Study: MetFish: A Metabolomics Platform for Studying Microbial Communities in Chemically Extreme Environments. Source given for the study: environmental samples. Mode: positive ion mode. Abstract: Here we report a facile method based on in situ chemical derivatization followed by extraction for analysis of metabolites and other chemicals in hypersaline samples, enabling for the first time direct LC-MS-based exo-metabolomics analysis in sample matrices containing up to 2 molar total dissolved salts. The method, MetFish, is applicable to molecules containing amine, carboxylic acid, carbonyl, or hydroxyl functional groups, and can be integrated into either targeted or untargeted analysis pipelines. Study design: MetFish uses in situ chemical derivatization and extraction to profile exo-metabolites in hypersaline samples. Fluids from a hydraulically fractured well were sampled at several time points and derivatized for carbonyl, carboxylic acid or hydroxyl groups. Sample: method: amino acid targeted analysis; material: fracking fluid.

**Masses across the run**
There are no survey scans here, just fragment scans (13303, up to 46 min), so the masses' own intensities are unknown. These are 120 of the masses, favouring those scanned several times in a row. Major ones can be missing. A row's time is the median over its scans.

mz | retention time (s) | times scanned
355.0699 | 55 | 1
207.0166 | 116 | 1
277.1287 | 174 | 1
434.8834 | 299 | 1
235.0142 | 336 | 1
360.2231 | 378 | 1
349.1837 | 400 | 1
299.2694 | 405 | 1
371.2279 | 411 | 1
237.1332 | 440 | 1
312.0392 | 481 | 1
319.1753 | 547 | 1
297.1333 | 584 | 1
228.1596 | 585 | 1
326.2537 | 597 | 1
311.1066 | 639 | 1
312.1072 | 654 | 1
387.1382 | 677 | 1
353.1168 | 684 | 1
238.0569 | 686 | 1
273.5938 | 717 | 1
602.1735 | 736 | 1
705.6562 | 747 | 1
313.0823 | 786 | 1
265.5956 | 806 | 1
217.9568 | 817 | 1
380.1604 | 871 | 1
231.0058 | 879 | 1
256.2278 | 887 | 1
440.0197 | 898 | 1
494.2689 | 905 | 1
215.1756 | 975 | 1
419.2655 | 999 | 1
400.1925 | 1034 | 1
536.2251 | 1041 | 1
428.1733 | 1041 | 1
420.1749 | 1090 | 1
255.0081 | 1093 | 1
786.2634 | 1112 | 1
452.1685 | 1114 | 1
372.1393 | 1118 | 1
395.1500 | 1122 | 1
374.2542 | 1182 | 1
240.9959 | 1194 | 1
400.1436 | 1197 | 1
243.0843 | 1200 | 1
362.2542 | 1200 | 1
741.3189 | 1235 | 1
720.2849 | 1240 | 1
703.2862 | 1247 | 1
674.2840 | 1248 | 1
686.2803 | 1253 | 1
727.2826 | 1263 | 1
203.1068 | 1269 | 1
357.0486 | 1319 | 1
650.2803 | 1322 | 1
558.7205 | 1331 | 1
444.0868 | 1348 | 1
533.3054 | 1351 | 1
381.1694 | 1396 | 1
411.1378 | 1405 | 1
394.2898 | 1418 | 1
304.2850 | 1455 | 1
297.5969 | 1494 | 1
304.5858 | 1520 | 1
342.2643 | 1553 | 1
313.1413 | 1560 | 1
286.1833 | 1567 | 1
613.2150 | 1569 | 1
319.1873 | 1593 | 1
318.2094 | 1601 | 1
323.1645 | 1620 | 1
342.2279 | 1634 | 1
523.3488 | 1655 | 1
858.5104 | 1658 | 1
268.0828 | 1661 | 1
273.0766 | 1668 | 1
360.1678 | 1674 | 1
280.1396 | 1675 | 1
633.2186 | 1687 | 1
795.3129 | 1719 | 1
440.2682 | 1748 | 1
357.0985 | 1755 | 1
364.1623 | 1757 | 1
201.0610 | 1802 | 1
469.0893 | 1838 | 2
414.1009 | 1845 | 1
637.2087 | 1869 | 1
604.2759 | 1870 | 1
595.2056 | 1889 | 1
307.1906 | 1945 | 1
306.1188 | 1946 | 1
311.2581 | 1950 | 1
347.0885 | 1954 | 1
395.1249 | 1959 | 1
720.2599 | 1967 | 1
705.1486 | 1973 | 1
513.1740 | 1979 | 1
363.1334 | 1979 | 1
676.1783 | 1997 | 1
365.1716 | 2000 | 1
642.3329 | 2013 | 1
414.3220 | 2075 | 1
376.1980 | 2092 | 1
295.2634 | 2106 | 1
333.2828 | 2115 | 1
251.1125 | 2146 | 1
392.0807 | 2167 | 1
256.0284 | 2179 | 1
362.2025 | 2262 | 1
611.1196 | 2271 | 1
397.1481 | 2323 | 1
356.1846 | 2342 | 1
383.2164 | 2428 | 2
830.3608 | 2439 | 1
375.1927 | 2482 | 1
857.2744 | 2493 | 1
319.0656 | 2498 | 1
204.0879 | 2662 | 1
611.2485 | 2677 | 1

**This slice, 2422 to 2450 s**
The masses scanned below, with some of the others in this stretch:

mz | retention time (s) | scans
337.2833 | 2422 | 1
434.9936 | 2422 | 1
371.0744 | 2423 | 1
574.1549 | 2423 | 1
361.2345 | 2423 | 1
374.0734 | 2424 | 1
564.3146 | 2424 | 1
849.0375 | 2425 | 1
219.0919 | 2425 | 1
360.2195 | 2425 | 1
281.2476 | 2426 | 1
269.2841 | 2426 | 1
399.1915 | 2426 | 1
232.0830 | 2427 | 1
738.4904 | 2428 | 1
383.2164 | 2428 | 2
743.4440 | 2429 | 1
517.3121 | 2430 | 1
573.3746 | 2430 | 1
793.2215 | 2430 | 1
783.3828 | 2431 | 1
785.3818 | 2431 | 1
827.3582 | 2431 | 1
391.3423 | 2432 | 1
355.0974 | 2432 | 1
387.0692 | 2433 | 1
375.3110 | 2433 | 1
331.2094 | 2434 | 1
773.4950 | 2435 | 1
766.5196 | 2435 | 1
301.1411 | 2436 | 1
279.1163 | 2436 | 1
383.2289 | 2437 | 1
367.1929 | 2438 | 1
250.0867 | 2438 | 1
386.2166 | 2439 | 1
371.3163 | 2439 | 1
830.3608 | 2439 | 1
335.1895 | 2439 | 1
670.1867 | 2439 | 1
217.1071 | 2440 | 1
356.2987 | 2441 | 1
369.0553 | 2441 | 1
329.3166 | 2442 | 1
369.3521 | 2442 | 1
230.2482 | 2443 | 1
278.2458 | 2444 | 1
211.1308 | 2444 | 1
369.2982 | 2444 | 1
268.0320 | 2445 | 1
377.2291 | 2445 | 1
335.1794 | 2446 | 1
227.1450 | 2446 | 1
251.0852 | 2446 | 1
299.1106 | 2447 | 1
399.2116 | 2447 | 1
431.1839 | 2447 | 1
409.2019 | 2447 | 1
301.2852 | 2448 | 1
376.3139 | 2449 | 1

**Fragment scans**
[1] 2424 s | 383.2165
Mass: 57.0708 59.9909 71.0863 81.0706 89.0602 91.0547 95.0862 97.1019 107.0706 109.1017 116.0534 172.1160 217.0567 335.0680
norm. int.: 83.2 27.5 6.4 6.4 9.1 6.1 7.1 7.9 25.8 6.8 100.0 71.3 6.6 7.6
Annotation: By mass alone: 107.0706 C4H11O3+, 97.1019 C7H13+, 95.0862 C7H11+, 89.0602 C4H9O2+, 57.0708 C4H9+. Formula candidates: C23H31N2OS+, score 0.08. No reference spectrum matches.

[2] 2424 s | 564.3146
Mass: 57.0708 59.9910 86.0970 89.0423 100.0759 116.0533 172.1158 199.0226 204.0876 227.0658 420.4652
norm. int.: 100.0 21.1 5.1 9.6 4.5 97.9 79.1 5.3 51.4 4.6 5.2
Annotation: By mass alone: 86.0970 C5H12N+, 57.0708 C4H9+. No formula scored well. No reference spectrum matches.

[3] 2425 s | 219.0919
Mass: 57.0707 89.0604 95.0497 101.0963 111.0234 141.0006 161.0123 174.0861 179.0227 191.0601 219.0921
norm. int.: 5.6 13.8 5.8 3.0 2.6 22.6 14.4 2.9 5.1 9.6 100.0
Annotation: Losses from the precursor: C2H4 to 191.0601. By mass alone: 95.0497 C6H7O+, 89.0604 C4H9O2+, 57.0707 C4H9+. Commonly read as 89.0604 (polyethylene glycol unit), though other structures fit. No formula scored well. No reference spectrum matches.

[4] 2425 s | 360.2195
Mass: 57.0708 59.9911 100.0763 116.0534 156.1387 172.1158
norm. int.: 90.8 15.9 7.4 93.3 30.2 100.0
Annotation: By mass alone: 100.0763 C5H10NO+, 57.0708 C4H9+. Formula candidates: C18H34NO4S+, score 0.16. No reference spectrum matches.

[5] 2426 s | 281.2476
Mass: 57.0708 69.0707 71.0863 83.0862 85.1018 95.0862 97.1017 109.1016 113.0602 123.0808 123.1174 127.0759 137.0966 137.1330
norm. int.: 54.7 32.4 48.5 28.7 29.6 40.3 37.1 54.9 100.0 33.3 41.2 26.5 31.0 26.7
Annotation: Fragments: 123.1174 C9H15+, 113.0602 C6H9O2+, 109.1016 C8H13+, 95.0862 C7H11+, 71.0863 C5H11+, 57.0708 C4H9+. Ion formula C18H33O2+; adduct and structure open. Estimated probability 1.00.

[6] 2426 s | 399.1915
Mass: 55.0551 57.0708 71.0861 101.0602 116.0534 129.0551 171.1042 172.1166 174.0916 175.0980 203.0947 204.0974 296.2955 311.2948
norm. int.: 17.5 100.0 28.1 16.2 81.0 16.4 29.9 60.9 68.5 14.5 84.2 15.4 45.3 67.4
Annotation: By mass alone: 129.0551 C6H9O3+, 101.0602 C5H9O2+, 71.0861 C5H11+, 57.0708 C4H9+, 55.0551 C4H7+. No formula scored well. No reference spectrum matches.

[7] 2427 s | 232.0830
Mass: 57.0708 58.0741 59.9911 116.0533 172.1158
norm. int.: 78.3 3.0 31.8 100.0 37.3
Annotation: Formula candidates: C10H18NOS2+, score 0.84. Top candidate: [M+H]+ of C10H17NOS2. Assuming C10H18NOS2+: fragments: 172.1158 C9H18NS+, 116.0533 C5H10NS+, 57.0708 C4H9+. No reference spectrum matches.

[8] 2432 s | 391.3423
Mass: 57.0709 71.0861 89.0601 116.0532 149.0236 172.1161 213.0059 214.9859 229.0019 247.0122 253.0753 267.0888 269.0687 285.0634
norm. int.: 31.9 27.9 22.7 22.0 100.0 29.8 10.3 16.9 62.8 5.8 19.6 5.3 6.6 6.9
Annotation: Assigned ions: 71.0861 C5H11+, 57.0709 C4H9+. C22H47O5+; most likely C22H46O5 as [M+H]+. No structure assigned.

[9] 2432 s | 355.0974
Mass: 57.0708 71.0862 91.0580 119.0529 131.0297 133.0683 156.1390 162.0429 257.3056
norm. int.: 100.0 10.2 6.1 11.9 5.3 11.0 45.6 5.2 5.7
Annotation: By mass alone: 71.0862 C5H11+, 57.0708 C4H9+. No formula scored well. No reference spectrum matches.

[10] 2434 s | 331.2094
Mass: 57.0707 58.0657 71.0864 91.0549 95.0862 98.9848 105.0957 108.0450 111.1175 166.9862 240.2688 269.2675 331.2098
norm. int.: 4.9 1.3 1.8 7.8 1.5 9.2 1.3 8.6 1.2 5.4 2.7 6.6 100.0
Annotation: By mass alone: 108.0450 C6H6NO+, 95.0862 C7H11+, 91.0549 C7H7+, 71.0864 C5H11+, 57.0707 C4H9+. Commonly read as 91.0549 (benzyl or tropylium), though other structures fit. No formula scored well. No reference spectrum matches.

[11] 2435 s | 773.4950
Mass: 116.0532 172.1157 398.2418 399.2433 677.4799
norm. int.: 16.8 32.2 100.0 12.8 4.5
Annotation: Tentative composition C42H66N6NaO6+. This ion alone may not settle the call. Estimated probability 0.56.

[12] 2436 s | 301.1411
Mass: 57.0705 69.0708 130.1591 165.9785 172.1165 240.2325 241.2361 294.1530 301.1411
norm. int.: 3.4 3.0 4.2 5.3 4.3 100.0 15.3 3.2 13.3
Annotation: Ion formula C16H22NaO4+; adduct and structure open. This ion alone may not settle the call. Some main peaks are unassigned, so the spectrum may be mixed.

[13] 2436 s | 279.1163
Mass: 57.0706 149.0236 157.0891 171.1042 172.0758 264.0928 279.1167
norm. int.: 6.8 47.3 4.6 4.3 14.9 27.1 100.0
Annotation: Fragments: 172.0758 C11H10NO+, 57.0706 C4H9+. C14H19N2O2S+; most likely C14H18N2O2S as [M+H]+. No structure assigned.

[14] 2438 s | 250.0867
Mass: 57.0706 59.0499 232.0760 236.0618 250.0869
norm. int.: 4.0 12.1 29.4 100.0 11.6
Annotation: Losses from the precursor: H2O to 232.0760. Tentative composition C16H12NO2+. The call may need more than this one scan. Some main peaks are unassigned, so the spectrum may be mixed.

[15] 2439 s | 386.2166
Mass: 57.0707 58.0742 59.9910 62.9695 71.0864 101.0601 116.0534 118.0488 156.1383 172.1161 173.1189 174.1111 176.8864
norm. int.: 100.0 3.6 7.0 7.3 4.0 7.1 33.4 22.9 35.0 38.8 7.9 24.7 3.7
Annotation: By mass alone: 101.0601 C5H9O2+, 57.0707 C4H9+. No formula scored well. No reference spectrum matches.

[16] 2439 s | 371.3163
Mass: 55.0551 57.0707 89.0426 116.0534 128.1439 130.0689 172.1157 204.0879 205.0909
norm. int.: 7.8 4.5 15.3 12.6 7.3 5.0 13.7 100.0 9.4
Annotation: By mass alone: 128.1439 C8H18N+, 55.0551 C4H7+. No formula scored well. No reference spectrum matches.

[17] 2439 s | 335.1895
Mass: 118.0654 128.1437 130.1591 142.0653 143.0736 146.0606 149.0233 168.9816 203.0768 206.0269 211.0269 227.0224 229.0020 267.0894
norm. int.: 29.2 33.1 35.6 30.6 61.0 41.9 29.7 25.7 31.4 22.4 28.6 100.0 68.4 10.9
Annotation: By mass alone: 142.0653 C10H8N+, 130.1591 C8H20N+, 128.1437 C8H18N+, 118.0654 C8H8N+. No formula scored well. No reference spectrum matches.

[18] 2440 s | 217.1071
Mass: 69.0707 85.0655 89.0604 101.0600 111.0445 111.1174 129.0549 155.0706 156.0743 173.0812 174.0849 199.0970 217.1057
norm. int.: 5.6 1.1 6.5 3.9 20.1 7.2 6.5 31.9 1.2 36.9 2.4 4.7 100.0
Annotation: Losses from the precursor: H2O to 199.0970. Formula candidates: C10H17O5+, score 0.90. Assuming C10H17O5+: fragment formulas: 173.0812 C8H13O4+, 155.0706 C8H11O3+. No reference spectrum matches.

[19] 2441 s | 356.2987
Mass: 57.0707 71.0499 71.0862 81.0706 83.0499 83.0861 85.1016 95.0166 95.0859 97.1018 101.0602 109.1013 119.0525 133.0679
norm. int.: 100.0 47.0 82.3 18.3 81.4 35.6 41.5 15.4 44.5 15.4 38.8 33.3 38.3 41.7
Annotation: Formula candidates: C21H42NOS+, score 0.85. Top candidate: [M+H]+ of C21H41NOS. Assuming C21H42NOS+: fragments: 71.0862 C5H11+, 57.0707 C4H9+. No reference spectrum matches.

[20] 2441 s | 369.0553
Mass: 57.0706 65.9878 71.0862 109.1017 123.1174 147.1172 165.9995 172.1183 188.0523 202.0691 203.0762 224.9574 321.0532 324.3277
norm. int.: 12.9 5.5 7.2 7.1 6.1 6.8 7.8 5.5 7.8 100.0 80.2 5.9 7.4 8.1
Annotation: Fragments: 321.0532 C18H13N2S2+, 202.0691 C12H12NS+, 57.0706 C4H9+. C19H17N2S3+; most likely C19H16N2S3 as [M+H]+. No structure assigned. Estimated probability 0.74. Class: Benzothiazoles.

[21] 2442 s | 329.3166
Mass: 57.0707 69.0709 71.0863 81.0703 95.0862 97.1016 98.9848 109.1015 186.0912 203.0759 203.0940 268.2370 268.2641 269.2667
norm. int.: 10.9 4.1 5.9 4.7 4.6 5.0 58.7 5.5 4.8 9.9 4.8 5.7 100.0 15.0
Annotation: Peaks explained: 268.2641 C17H34NO+, 57.0707 C4H9+. [M+H]+ of C19H40N2O2; a weak lead is N,N-dimethyl-3-(tetradecanoylamino)propan-1-amine oxide, CCCCCCCCCCCCCC(=O)NCCC[N+](C)(C)[O-] or something close to it. Estimated probability 0.53.

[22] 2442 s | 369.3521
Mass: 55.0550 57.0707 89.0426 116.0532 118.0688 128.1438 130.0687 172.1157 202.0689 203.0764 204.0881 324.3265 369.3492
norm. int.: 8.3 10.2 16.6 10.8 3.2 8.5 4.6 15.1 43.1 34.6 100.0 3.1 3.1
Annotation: By mass alone: 128.1438 C8H18N+, 57.0707 C4H9+, 55.0550 C4H7+. No formula scored well. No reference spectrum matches.

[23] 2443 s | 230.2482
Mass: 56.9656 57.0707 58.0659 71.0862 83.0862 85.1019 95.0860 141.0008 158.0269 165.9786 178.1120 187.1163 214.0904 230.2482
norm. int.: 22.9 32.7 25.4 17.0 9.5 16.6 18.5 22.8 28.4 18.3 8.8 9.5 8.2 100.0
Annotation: Assigned ions: 95.0860 C7H11+, 85.1019 C6H13+, 83.0862 C6H11+, 71.0862 C5H11+, 57.0707 C4H9+. Ion formula C14H32NO+; adduct and structure open. Estimated probability 0.97.

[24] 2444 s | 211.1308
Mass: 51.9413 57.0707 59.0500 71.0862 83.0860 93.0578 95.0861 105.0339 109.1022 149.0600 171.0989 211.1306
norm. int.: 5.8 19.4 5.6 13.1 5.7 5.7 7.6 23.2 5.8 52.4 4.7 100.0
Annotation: By mass alone: 83.0860 C6H11+, 71.0862 C5H11+, 59.0500 C3H7O+, 57.0707 C4H9+. No formula scored well. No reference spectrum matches.

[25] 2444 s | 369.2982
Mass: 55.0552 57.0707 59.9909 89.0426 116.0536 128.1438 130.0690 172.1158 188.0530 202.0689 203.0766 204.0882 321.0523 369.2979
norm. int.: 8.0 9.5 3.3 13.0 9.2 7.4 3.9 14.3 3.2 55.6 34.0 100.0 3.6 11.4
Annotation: By mass alone: 128.1438 C8H18N+, 57.0707 C4H9+, 55.0552 C4H7+. No formula scored well. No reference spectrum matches.

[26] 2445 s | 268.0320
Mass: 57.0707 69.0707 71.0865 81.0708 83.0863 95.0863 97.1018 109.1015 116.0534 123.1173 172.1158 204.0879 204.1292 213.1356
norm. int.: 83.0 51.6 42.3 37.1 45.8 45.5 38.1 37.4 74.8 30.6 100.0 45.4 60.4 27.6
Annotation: By mass alone: 57.0707 C4H9+. No formula scored well. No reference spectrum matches.

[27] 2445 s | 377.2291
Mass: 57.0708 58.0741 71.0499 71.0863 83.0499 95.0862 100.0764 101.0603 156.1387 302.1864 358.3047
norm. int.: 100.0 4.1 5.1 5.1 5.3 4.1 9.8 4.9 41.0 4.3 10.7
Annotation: By mass alone: 100.0764 C5H10NO+, 83.0499 C5H7O+, 71.0863 C5H11+, 71.0499 C4H7O+, 57.0708 C4H9+. Formula candidates: C17H33N2O7+, score 0.48. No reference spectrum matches.

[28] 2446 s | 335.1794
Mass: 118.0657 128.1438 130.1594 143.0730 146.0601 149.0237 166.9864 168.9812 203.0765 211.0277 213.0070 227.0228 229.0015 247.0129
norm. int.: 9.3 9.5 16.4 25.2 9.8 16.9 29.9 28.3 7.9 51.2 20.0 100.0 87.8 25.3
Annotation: By mass alone: 130.1594 C8H20N+, 128.1438 C8H18N+, 118.0657 C8H8N+. No formula scored well. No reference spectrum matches.

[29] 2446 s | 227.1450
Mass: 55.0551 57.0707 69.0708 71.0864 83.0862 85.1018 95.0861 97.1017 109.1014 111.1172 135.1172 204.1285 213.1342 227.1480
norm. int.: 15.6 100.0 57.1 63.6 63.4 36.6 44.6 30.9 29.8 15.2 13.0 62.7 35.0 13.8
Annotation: By mass alone: 95.0861 C7H11+, 85.1018 C6H13+, 83.0862 C6H11+, 69.0708 C5H9+, 57.0707 C4H9+. No formula scored well. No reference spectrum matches.

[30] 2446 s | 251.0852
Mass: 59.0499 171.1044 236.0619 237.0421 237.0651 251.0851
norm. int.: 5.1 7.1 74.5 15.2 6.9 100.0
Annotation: Dansylamide, CN(C)c1cccc2c(S(N)(=O)=O)cccc12 or a close isomer (C12H14N2O2S, [M+H]+). Estimated probability 0.94. Class: Naphthalenes.
Structure candidates for C12H14N2O2S [M+H]+, most likely first:
  Dansylamide, CN(C)c1cccc2c(S(N)(=O)=O)cccc12: 36%
  other: 64%

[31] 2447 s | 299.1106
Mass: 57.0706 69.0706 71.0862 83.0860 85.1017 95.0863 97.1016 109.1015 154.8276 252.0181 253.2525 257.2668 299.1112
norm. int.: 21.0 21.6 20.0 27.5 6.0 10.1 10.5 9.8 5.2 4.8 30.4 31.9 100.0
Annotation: Tentative composition C12H20NaO7+. The call may need more than this one scan. Estimated probability 0.81.
Structure candidates for C12H20O7 [M+Na]+, most likely first:
  Triethyl citrate, CCOC(=O)CC(O)(CC(=O)OCC)C(=O)OCC: 35%
  other: 65%

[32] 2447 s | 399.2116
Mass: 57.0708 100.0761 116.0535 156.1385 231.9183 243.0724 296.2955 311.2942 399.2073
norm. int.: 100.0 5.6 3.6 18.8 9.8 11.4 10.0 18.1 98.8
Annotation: By mass alone: 100.0761 C5H10NO+, 57.0708 C4H9+. Formula candidates: C23H31N2O2S+, score 0.18. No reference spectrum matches.

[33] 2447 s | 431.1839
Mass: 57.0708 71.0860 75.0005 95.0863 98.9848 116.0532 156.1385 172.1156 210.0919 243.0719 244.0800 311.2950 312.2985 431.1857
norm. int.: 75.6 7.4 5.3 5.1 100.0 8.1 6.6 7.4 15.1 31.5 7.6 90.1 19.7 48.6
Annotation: Tentatively S-(dibutylcarbamoyldisulfanyl) N,N-dibutylcarbamothioate, CCCCN(CCCC)C(=O)SSSC(=O)N(CCCC)CCCC (C18H36N2O2S3, [M+Na]+). This ion alone may not settle the call. Estimated probability 0.60.

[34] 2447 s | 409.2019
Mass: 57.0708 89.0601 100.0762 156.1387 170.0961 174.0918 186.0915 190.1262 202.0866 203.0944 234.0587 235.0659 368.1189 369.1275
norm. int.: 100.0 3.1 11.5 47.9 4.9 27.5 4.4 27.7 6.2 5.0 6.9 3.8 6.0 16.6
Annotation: Assigned product ions: 190.1262 C9H20NOS+, 156.1387 C9H18NO+, 57.0708 C4H9+. [M+H]+ of C18H36N2O2S3; a weak lead is S-(dibutylcarbamoyldisulfanyl) N,N-dibutylcarbamothioate, CCCCN(CCCC)C(=O)SSSC(=O)N(CCCC)CCCC or something close to it. Estimated probability 0.51.
Structure candidates for C18H36N2O2S3 [M+H]+, most likely first:
  S-(dibutylcarbamoyldisulfanyl) N,N-dibutylcarbamothioate, CCCCN(CCCC)C(=O)SSSC(=O)N(CCCC)CCCC: 36%
  other: 64%

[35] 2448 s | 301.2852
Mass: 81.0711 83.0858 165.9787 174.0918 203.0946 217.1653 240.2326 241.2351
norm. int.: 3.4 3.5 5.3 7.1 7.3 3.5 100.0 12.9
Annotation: [M+H]+ of C17H36N2O2; a weak lead is lauramidopropyl dimethylamine oxide, CCCCCCCCCCCC(=O)NCCC[N+](C)(C)[O-] or something close to it. Estimated probability 0.51.
Structure candidates for C17H36N2O2 [M+H]+, most likely first:
  lauramidopropyl dimethylamine oxide, CCCCCCCCCCCC(=O)NCCC[N+](C)(C)[O-]: 43%
  other: 57%

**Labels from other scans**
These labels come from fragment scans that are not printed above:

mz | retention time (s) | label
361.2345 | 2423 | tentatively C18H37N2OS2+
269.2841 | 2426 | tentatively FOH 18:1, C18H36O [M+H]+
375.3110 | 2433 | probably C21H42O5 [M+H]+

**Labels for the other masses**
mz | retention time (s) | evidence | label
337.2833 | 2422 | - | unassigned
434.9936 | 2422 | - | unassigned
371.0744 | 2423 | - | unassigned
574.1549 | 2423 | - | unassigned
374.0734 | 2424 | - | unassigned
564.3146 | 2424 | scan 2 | unassigned
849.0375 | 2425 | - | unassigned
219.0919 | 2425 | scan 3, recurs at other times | unassigned (perhaps background, or a peak's tail)
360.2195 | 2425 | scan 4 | unassigned
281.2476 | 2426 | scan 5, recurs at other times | C18H33O2+ (perhaps background, or a peak's tail)
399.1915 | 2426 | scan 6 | unassigned
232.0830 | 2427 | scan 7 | unassigned
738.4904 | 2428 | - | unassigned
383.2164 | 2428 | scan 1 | unassigned
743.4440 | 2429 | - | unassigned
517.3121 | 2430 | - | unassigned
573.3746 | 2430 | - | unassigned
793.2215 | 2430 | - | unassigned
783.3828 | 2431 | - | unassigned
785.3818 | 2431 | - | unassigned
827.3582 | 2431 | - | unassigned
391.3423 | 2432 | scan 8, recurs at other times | probably C22H46O5 [M+H]+ (perhaps background, or a peak's tail)
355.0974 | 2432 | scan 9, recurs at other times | unassigned (perhaps background, or a peak's tail)
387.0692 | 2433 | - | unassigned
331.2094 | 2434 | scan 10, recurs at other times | unassigned (perhaps background, or a peak's tail)
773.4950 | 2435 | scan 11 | tentatively C42H66N6NaO6+
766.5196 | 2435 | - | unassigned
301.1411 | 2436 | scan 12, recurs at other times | probably C16H22NaO4+ (the spectrum may be mixed) (perhaps background, or a peak's tail)
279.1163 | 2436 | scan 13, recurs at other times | probably C14H18N2O2S [M+H]+ (perhaps background, or a peak's tail)
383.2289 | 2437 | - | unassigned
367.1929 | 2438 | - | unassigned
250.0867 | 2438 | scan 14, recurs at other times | tentatively C16H12NO2+ (the spectrum may be mixed) (perhaps background, or a peak's tail)
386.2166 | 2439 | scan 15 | unassigned
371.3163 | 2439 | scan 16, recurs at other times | unassigned (perhaps background, or a peak's tail)
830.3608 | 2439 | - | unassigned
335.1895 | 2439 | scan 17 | unassigned
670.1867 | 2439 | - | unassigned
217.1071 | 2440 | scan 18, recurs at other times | unassigned (perhaps background, or a peak's tail)
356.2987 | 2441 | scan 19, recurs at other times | unassigned (perhaps background, or a peak's tail)
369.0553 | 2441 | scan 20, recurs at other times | probably C19H16N2S3 [M+H]+ (perhaps background, or a peak's tail)
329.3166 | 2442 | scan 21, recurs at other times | tentatively N,N-dimethyl-3-(tetradecanoylamino)propan-1-amine oxide or an isomer, C19H40N2O2 [M+H]+, usually a lab contaminant (perhaps background, or a peak's tail)
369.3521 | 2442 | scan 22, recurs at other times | unassigned (perhaps background, or a peak's tail)
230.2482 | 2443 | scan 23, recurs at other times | C14H32NO+ (perhaps background, or a peak's tail)
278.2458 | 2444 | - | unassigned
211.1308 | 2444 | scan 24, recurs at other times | unassigned (perhaps background, or a peak's tail)
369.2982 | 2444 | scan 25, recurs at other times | unassigned (perhaps background, or a peak's tail)
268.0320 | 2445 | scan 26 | unassigned
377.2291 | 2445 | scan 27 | unassigned
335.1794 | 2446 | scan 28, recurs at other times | unassigned (perhaps background, or a peak's tail)
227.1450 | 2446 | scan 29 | unassigned
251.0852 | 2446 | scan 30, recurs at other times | Dansylamide or an isomer, C12H14N2O2S [M+H]+ (perhaps background, or a peak's tail)
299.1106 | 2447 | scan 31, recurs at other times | tentatively C12H20NaO7+ (perhaps background, or a peak's tail)
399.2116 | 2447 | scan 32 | unassigned
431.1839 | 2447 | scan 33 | tentatively S-(dibutylcarbamoyldisulfanyl) N,N-dibutylcarbamothioate, C18H36N2O2S3 [M+Na]+, usually a lab contaminant
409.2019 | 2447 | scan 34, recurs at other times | tentatively S-(dibutylcarbamoyldisulfanyl) N,N-dibutylcarbamothioate or an isomer, C18H36N2O2S3 [M+H]+, usually a lab contaminant (perhaps background, or a peak's tail)
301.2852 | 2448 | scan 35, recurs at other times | tentatively lauramidopropyl dimethylamine oxide or an isomer, C17H36N2O2 [M+H]+, usually a lab contaminant (perhaps background, or a peak's tail)
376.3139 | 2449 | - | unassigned